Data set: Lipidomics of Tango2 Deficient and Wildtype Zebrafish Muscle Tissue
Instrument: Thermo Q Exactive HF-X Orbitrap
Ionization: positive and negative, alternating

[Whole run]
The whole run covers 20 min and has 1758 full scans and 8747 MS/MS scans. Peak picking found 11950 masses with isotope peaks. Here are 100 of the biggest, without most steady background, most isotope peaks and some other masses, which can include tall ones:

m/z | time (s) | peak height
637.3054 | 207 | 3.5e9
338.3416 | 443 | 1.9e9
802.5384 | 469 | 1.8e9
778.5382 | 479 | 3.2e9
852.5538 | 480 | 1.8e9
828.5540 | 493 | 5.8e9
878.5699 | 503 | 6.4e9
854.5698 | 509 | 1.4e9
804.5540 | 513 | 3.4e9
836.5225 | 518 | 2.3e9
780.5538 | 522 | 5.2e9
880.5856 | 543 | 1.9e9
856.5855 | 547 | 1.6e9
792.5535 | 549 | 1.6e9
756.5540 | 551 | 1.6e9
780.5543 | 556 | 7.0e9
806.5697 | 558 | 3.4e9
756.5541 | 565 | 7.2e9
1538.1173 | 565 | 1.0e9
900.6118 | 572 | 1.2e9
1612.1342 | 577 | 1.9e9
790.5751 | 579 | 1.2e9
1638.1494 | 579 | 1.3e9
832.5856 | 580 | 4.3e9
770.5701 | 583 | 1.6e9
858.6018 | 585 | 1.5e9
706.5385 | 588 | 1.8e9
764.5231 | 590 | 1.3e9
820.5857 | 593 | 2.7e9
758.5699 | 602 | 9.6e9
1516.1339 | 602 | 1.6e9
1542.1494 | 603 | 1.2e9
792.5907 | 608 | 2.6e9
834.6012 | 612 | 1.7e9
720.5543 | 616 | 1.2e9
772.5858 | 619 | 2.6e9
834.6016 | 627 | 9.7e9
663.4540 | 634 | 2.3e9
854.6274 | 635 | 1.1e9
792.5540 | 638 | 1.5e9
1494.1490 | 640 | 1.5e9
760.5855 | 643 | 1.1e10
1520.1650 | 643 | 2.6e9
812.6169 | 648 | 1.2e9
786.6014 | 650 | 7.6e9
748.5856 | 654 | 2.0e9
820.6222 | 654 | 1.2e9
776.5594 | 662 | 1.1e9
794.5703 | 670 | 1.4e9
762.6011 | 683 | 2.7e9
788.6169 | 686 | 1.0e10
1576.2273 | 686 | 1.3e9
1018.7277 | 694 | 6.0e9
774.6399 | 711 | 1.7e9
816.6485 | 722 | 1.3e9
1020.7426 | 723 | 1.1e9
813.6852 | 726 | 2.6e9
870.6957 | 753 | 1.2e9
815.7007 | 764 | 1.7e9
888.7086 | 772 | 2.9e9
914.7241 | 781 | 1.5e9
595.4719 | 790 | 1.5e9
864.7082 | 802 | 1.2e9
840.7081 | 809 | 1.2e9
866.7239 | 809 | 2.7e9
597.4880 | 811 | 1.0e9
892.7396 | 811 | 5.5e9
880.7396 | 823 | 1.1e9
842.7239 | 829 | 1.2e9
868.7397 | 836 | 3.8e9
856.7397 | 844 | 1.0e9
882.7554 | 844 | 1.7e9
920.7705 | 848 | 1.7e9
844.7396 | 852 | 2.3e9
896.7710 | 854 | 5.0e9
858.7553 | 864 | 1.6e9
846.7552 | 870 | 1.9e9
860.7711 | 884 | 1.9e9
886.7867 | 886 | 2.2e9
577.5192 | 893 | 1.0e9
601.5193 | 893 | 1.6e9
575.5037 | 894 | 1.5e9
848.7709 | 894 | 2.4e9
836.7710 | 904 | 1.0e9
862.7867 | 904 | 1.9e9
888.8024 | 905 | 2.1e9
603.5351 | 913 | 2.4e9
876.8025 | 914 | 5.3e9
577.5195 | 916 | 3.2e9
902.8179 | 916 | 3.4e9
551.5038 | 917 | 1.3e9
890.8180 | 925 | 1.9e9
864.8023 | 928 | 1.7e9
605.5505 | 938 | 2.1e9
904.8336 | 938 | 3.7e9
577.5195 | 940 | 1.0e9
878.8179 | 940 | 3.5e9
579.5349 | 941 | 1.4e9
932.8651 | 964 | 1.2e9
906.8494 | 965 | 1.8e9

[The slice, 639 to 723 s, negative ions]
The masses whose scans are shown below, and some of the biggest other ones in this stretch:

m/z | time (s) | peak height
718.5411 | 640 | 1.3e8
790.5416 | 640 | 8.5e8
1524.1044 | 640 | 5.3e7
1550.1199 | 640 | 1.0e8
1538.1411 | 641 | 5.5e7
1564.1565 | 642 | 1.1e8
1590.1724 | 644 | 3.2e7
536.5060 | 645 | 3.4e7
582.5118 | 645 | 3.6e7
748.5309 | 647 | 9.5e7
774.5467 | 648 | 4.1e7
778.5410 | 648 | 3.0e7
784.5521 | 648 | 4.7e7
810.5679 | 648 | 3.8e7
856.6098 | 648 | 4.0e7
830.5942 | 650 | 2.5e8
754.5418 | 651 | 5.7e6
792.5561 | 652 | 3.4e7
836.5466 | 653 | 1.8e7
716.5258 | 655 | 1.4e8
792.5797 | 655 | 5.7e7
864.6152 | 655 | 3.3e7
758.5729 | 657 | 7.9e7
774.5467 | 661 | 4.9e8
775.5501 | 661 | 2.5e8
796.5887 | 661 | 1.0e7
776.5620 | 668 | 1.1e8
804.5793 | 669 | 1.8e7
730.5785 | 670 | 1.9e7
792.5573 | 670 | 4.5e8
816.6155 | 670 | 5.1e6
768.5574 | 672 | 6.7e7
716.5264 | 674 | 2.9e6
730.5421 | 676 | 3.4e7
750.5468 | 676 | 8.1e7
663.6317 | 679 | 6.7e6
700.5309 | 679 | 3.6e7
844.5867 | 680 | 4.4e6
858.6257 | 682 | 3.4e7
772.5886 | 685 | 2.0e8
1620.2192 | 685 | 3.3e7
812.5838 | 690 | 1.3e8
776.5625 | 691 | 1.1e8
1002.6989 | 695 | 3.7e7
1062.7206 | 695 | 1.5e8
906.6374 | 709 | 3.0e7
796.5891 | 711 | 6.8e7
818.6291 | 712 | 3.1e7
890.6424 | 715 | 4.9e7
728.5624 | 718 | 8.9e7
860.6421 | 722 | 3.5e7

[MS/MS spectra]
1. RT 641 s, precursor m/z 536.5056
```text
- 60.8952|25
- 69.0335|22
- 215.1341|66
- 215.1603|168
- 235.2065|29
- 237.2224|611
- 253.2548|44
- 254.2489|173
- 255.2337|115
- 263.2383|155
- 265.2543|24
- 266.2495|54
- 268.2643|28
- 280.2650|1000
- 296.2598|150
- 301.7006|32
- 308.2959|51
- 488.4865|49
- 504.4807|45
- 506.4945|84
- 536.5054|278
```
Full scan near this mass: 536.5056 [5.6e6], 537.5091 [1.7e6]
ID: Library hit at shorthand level: Cer 34:1;O2 | C34H67NO3 | [M-H]-. Belongs to ceramide.
Peak formulas, by exact mass: m/z 255.2337 C16H31O2-; m/z 263.2383 C18H31O-; m/z 280.2650 C18H34NO-; m/z 296.2598 C18H34NO2-; m/z 488.4865 C33H62NO-; m/z 504.4807 C33H62NO2-; m/z 536.5054 C34H66NO3- (precursor)

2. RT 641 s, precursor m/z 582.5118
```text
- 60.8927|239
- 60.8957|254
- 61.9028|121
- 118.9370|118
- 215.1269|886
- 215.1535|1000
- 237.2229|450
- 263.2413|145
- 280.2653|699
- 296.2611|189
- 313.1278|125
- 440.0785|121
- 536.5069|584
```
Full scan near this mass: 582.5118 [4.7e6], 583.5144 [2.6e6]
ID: Appears at about the same time as scan 1, and together they fit one molecule, C34H67NO3, as [M-H]- there and [M+HCOO]- here. The ion is then C35H68NO5-.
Peak formulas, by exact mass: m/z 237.2229 C16H29O-; m/z 280.2653 C18H34NO-; m/z 296.2611 C18H34NO2-; m/z 536.5069 C34H66NO3-

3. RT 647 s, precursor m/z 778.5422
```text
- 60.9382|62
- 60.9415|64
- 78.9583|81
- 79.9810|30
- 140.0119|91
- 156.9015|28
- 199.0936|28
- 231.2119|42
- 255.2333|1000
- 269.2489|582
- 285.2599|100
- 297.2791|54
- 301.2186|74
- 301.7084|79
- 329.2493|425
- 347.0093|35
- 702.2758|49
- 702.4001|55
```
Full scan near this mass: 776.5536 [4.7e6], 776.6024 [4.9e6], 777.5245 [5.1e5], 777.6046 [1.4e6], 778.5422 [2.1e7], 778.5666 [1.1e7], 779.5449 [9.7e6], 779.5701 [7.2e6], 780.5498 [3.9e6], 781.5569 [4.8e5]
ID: Fragments are those of a phosphatidylethanolamine. Mass fits PE 17:0_22:5, C44H78NO8P, as [M-H]-. Chain lengths come from the fragments; sn-positions and double-bond positions are open.
Peak formulas, by exact mass: m/z 140.0119 C2H7NO4P-; m/z 231.2119 C17H27-; m/z 255.2333 C16H31O2-; m/z 269.2489 C17H33O2-; m/z 285.2599 C21H33-; m/z 301.2186 C20H29O2-; m/z 329.2493 C22H33O2-

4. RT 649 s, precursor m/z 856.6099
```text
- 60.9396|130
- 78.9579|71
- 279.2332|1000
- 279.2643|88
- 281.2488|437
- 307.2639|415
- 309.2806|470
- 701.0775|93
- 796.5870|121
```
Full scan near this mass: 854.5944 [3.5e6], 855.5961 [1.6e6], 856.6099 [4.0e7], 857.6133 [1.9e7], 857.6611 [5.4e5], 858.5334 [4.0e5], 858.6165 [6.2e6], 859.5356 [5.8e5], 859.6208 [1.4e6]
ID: PC 38:3, C46H86NO8P, [M+HCOO]-; phosphatidylcholine by its class-specific fragments. Only the total of carbons and double bonds is known.
Peak formulas, by exact mass: m/z 279.2332 C18H31O2-; m/z 281.2488 C18H33O2-; m/z 309.2806 C20H37O2-; m/z 796.5870 C45H83NO8P-

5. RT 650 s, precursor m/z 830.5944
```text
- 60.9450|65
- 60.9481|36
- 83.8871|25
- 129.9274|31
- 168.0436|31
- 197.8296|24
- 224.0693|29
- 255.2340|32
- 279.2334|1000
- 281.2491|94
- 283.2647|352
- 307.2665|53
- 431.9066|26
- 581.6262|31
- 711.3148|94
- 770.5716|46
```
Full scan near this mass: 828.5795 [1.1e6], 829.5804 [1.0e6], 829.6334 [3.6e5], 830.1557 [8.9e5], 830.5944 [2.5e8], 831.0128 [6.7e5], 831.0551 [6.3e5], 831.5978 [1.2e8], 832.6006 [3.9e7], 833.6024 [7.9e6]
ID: [M+HCOO]- of PC 18:0_18:2, C44H84NO8P (rule-based lipid annotation).
Peak formulas, by exact mass: m/z 279.2334 C18H31O2-; m/z 281.2491 C18H33O2-; m/z 283.2647 C18H35O2-; m/z 307.2665 C20H35O2-; m/z 770.5716 C43H81NO8P-

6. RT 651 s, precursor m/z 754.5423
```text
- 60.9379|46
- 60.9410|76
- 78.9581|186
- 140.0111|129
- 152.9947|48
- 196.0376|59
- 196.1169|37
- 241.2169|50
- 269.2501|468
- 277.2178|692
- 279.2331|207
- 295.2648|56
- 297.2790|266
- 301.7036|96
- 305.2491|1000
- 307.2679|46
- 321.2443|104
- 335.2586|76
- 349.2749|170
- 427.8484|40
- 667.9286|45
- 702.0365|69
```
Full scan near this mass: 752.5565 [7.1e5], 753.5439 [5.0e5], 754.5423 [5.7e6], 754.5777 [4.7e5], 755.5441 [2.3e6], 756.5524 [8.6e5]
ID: Fragments are those of a phosphatidylethanolamine. Mass fits PE 17:0_20:3, C42H78NO8P, as [M-H]-.
Peak formulas, by exact mass: m/z 269.2501 C17H33O2-; m/z 277.2178 C18H29O2-; m/z 295.2648 C19H35O2-; m/z 305.2491 C20H33O2-; m/z 321.2443 C20H33O3-

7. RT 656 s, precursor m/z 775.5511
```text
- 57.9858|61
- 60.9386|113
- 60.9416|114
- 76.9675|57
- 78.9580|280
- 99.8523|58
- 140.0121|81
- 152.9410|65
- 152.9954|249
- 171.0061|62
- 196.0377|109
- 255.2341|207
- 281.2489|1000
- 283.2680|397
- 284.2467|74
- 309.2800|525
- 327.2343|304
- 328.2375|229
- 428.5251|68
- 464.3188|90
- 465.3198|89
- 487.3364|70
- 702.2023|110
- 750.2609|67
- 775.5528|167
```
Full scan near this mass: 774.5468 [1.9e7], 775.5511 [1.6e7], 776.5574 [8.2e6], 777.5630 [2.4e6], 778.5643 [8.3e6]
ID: phosphatidylglycerol (or its isomer BMP); PG 16:0_20:1; C42H81O10P; [M-H]-. Double-bond positions are not determined.
Peak formulas, by exact mass: m/z 196.0377 C9H8O5-•; m/z 255.2341 C16H31O2-; m/z 281.2489 C18H33O2-; m/z 327.2343 C22H31O2-; m/z 775.5528 C42H80O10P- (precursor)

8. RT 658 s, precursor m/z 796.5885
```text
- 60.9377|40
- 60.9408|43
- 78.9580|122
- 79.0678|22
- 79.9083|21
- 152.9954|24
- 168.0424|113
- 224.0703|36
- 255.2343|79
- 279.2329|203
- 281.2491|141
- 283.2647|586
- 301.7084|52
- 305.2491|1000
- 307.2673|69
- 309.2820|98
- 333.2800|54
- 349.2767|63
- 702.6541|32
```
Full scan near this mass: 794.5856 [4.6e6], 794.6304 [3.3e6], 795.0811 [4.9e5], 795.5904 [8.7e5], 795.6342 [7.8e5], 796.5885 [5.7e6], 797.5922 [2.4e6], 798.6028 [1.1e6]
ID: Likely formula C45H84NO8P ([M-H]-, ion C45H83NO8P-). (p = 0.94). Likely class: Glycerophospholipids.
Peak formulas, by exact mass: m/z 255.2343 C16H31O2-; m/z 281.2491 C18H33O2-; m/z 283.2647 C18H35O2-; m/z 305.2491 C20H33O2-; m/z 309.2820 C20H37O2-; m/z 349.2767 C22H37O3-
Structure candidates for C45H84NO8P [M-H]-, most likely first: CCCCCCCCC=CCC=CCC=CCCCC(=O)OC(COC(=O)CCCCCCCCCCCCCCCCC)COP(=O)(O)OCCN(C)C 0.22; CCCCCCCCC=CCC=CCC=CCCCC(=O)OCC(COP(=O)(O)OCCN(C)C)OC(=O)CCCCCCCCCCCCCCCCC 0.06; not listed 0.72

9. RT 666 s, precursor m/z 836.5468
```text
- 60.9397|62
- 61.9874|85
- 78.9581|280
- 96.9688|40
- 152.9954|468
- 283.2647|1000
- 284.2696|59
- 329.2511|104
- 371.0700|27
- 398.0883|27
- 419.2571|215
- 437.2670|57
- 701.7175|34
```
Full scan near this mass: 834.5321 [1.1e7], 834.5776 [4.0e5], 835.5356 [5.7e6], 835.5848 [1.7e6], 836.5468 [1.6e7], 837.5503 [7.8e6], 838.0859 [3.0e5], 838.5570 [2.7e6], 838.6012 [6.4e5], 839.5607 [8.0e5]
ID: This mass peaks at the same time as that of scan 6, and together they fit one molecule, C42H78NO8P, as [M-H]- there and [M-H+CH3COONa]- here. Without that clue: Best ion formula, uncertain: C46H79NO10P-. (p = 0.83). Likely class: Glycerophospholipids. This ion alone may not settle the call.
Peak formulas, by exact mass: m/z 283.2647 C18H35O2-; m/z 329.2511 C22H33O2-

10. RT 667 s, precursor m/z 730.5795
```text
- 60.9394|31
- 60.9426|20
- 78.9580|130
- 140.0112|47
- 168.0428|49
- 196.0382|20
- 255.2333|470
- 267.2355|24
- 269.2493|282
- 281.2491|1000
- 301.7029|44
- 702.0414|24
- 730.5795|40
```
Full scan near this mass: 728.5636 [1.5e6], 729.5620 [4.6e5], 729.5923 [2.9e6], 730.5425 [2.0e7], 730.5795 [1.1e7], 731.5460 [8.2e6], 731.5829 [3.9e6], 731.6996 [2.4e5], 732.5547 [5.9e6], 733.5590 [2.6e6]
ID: [M-H]- of PE O-36:1, C41H82NO7P. (p = 0.93).
Peak formulas, by exact mass: m/z 255.2333 C16H31O2-; m/z 269.2493 C17H33O2-; m/z 281.2491 C18H33O2-; m/z 730.5795 C41H81NO7P- (precursor)

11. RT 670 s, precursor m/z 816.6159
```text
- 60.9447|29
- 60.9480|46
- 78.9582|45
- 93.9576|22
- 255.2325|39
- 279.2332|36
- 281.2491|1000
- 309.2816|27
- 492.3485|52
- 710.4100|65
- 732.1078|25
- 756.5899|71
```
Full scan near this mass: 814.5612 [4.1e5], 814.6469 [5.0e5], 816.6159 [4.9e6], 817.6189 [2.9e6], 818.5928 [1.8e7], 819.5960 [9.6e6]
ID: Likely formula C44H86NO7P ([M+HCOO]-, ion C45H87NO9P-). (p = 0.95). Likely class: Glycerophospholipids.
Peak formulas, by exact mass: m/z 281.2491 C18H33O2-; m/z 492.3485 C25H51NO6P-

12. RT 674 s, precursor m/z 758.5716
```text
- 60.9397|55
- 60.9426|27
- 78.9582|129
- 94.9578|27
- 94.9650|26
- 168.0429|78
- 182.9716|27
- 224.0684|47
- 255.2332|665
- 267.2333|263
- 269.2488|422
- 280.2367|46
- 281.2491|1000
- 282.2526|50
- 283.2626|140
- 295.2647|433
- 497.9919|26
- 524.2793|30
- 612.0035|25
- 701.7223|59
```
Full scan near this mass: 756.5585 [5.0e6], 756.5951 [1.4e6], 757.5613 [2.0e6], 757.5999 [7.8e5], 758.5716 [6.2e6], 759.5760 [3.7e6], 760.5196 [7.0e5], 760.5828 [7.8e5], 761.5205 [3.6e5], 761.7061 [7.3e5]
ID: Likely formula C42H82NO8P ([M-H]-, ion C42H81NO8P-). (p = 0.96). Likely class: Glycerophospholipids.
Peak formulas, by exact mass: m/z 168.0429 C4H11NO4P-; m/z 255.2332 C16H31O2-; m/z 267.2333 C17H31O2-; m/z 281.2491 C18H33O2-; m/z 295.2647 C19H35O2-

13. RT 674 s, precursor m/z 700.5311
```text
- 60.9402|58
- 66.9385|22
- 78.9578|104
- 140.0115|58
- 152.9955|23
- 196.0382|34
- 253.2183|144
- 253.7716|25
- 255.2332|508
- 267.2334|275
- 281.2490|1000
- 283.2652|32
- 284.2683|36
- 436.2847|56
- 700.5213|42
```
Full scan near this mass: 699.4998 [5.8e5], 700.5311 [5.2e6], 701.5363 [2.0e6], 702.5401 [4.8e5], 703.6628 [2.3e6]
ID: Likely formula C39H76NO7P ([M-H]-, ion C39H75NO7P-). (p = 0.97). Likely class: Glycerophospholipids.
Peak formulas, by exact mass: m/z 140.0115 C2H7NO4P-; m/z 253.2183 C16H29O2-; m/z 255.2332 C16H31O2-; m/z 267.2334 C17H31O2-; m/z 281.2490 C18H33O2-; m/z 436.2847 C21H43NO6P-

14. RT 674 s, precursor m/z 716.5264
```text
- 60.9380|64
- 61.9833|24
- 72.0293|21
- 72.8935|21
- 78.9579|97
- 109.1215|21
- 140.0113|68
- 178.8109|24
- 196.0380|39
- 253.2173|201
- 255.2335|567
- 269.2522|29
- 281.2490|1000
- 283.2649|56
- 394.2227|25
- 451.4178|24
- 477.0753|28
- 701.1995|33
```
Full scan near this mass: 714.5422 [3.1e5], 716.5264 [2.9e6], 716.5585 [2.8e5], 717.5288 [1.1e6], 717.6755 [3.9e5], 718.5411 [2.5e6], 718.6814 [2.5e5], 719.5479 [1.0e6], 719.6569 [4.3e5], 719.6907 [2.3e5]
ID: The fragments point to phosphatidylethanolamine: PE 16:0_18:1, C39H76NO8P, [M-H]-. Chain lengths come from the fragments; sn-positions and double-bond positions are open.
Peak formulas, by exact mass: m/z 255.2335 C16H31O2-; m/z 281.2490 C18H33O2-; m/z 283.2649 C18H35O2-

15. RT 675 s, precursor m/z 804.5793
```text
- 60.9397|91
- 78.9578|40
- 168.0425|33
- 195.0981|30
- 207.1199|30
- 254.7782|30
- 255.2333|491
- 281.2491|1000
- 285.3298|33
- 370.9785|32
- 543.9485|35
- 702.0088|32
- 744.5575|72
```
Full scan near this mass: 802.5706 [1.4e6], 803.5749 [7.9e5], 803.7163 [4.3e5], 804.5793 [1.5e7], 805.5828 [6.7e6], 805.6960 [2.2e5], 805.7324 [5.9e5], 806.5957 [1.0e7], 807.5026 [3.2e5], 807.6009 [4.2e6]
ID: Fragments are those of a phosphatidylcholine. Mass fits PC 16:0_18:1, C42H82NO8P, as [M+HCOO]-. Double-bond positions are not determined.
Peak formulas, by exact mass: m/z 255.2333 C16H31O2-; m/z 281.2491 C18H33O2-; m/z 744.5575 C41H79NO8P-

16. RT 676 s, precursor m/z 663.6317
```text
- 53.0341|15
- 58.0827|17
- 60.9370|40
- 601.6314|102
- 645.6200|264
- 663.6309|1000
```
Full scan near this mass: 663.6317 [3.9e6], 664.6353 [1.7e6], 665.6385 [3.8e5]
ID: Best ion formula, uncertain: C43H83O4-. (p = 0.76).
Peak formulas, by exact mass: m/z 601.6314 C42H81O-; m/z 645.6200 C43H81O3-; m/z 663.6309 C43H83O4- (precursor)

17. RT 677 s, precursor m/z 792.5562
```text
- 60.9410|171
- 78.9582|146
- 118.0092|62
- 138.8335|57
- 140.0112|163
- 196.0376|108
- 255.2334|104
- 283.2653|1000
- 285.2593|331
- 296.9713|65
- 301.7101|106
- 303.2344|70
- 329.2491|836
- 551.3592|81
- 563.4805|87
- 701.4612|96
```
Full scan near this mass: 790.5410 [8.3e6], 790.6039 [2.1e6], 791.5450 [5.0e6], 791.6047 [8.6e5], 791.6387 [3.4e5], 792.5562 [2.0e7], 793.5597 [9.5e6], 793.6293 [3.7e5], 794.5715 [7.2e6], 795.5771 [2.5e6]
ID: phosphatidylethanolamine; PE 18:0_22:5; C45H80NO8P; [M-H]-. Chain lengths come from the fragments; sn-positions and double-bond positions are open.
Peak formulas, by exact mass: m/z 140.0112 C6H4O4-•; m/z 196.0376 C9H8O5-•; m/z 255.2334 C16H31O2-; m/z 283.2653 C18H35O2-; m/z 285.2593 C21H33-; m/z 303.2344 C20H31O2-; m/z 329.2491 C22H33O2-

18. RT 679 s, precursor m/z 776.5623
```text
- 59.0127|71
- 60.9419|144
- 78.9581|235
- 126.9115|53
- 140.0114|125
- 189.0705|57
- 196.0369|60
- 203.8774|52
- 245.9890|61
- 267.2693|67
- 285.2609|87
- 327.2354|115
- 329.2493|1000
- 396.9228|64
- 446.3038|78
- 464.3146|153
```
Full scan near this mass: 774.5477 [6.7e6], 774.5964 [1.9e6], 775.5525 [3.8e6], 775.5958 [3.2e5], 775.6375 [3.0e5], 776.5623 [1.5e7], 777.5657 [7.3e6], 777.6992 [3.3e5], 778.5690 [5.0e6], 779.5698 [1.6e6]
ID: Likely formula C45H80NO7P ([M-H]-, ion C45H79NO7P-). (p = 0.97). Likely class: Glycerophospholipids.
Peak formulas, by exact mass: m/z 140.0114 C6H4O4-•; m/z 285.2609 C21H33-; m/z 327.2354 C22H31O2-; m/z 329.2493 C22H33O2-

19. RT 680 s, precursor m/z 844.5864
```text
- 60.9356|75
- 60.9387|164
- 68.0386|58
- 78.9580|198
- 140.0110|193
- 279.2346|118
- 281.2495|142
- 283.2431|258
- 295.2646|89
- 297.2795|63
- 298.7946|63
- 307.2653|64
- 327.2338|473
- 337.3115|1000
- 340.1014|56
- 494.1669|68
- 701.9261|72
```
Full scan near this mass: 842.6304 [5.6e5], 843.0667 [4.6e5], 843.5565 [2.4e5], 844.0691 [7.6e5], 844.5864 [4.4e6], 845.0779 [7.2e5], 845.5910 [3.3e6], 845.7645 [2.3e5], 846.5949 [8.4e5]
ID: Fragments are those of a phosphatidylethanolamine. Mass fits PE 22:1_22:6, C49H84NO8P, as [M-H]-. Chain lengths come from the fragments; sn-positions and double-bond positions are open.
Peak formulas, by exact mass: m/z 279.2346 C18H31O2-; m/z 281.2495 C18H33O2-; m/z 295.2646 C19H35O2-; m/z 307.2653 C20H35O2-; m/z 327.2338 C22H31O2-; m/z 337.3115 C22H41O2-

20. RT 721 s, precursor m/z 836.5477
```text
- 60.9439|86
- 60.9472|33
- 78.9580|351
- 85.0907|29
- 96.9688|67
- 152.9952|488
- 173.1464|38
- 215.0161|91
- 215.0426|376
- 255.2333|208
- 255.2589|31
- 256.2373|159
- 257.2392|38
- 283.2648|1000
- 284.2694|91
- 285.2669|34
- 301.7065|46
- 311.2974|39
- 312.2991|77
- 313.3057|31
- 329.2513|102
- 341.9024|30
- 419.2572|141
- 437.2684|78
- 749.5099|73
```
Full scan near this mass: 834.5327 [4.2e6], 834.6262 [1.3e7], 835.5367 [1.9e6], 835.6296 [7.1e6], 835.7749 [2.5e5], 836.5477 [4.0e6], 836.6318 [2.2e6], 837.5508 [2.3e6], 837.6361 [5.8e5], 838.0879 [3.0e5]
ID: This mass peaks at the same time as that of scan 6, and together they fit one molecule, C42H78NO8P, as [M-H]- there and [M-H+CH3COONa]- here. From this scan alone: Ion formula C46H79NO10P-; adduct and structure open. (p = 1.00). Likely class: Glycerophospholipids.
Peak formulas, by exact mass: m/z 255.2333 C16H31O2-; m/z 283.2648 C18H35O2-; m/z 419.2572 C21H40O6P-; m/z 437.2684 C21H42O7P-

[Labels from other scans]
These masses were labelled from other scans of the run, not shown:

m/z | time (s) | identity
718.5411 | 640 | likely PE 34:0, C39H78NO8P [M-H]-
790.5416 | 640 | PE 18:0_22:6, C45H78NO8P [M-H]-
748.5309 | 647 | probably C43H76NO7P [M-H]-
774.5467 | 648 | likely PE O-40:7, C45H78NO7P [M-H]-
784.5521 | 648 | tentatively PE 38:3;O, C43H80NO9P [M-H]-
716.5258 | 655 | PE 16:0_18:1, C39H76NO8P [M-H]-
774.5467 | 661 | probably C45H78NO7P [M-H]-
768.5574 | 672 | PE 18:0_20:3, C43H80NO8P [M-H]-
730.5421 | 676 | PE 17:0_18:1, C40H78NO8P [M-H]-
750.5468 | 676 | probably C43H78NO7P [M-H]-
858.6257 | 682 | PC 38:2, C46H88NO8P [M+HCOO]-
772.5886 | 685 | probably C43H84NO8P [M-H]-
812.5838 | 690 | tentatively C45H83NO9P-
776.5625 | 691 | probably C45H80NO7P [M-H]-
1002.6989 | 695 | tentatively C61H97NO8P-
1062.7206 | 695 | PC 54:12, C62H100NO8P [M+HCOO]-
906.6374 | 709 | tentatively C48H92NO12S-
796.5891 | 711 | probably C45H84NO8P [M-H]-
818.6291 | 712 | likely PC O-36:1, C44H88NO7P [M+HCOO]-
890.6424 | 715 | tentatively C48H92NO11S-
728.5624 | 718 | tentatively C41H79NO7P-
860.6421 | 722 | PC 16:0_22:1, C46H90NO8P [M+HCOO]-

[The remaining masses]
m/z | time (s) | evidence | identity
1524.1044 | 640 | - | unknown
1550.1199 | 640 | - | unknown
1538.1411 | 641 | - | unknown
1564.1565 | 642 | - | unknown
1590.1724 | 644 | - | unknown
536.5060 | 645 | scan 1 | putatively Cer 34:1;O2, C34H67NO3 [M-H]-
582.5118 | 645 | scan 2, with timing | probably [M+HCOO]- of the molecule that gives 536.5060 (putatively Cer 34:1;O2)
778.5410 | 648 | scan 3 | PE 17:0_22:5, C44H78NO8P [M-H]-
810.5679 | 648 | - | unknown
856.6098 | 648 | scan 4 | PC 38:3, C46H86NO8P [M+HCOO]-
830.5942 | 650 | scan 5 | PC 18:0_18:2, C44H84NO8P [M+HCOO]-
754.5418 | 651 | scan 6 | PE 17:0_20:3, C42H78NO8P [M-H]-
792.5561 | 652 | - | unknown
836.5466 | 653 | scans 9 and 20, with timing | tentatively C46H79NO10P-, though it may just be [M-H+CH3COONa]- of the molecule that gives 754.5418 (PE 17:0_20:3)
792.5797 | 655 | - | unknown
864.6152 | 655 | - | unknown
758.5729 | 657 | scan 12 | probably C42H82NO8P [M-H]-
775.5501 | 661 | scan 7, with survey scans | probably an isotope peak of 774.5467, and not the ion that its scan alone suggests
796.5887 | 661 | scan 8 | probably C45H84NO8P [M-H]-
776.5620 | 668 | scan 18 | probably C45H80NO7P [M-H]-
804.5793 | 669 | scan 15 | PC 16:0_18:1, C42H82NO8P [M+HCOO]-
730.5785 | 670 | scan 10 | PE O-36:1, C41H82NO7P [M-H]-
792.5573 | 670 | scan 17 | PE 18:0_22:5, C45H80NO8P [M-H]-
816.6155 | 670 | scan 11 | probably C44H86NO7P [M+HCOO]-
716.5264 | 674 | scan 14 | PE 16:0_18:1, C39H76NO8P [M-H]-
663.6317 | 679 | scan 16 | tentatively C43H83O4-
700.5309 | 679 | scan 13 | probably C39H76NO7P [M-H]-
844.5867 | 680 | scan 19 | PE 22:1_22:6, C49H84NO8P [M-H]-
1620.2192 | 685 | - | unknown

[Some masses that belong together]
- At 645 s, 2 masses probably come from one molecule, putatively Cer 34:1;O2 (C34H67NO3): 536.5060 [M-H]- and 582.5118 [M+HCOO]-.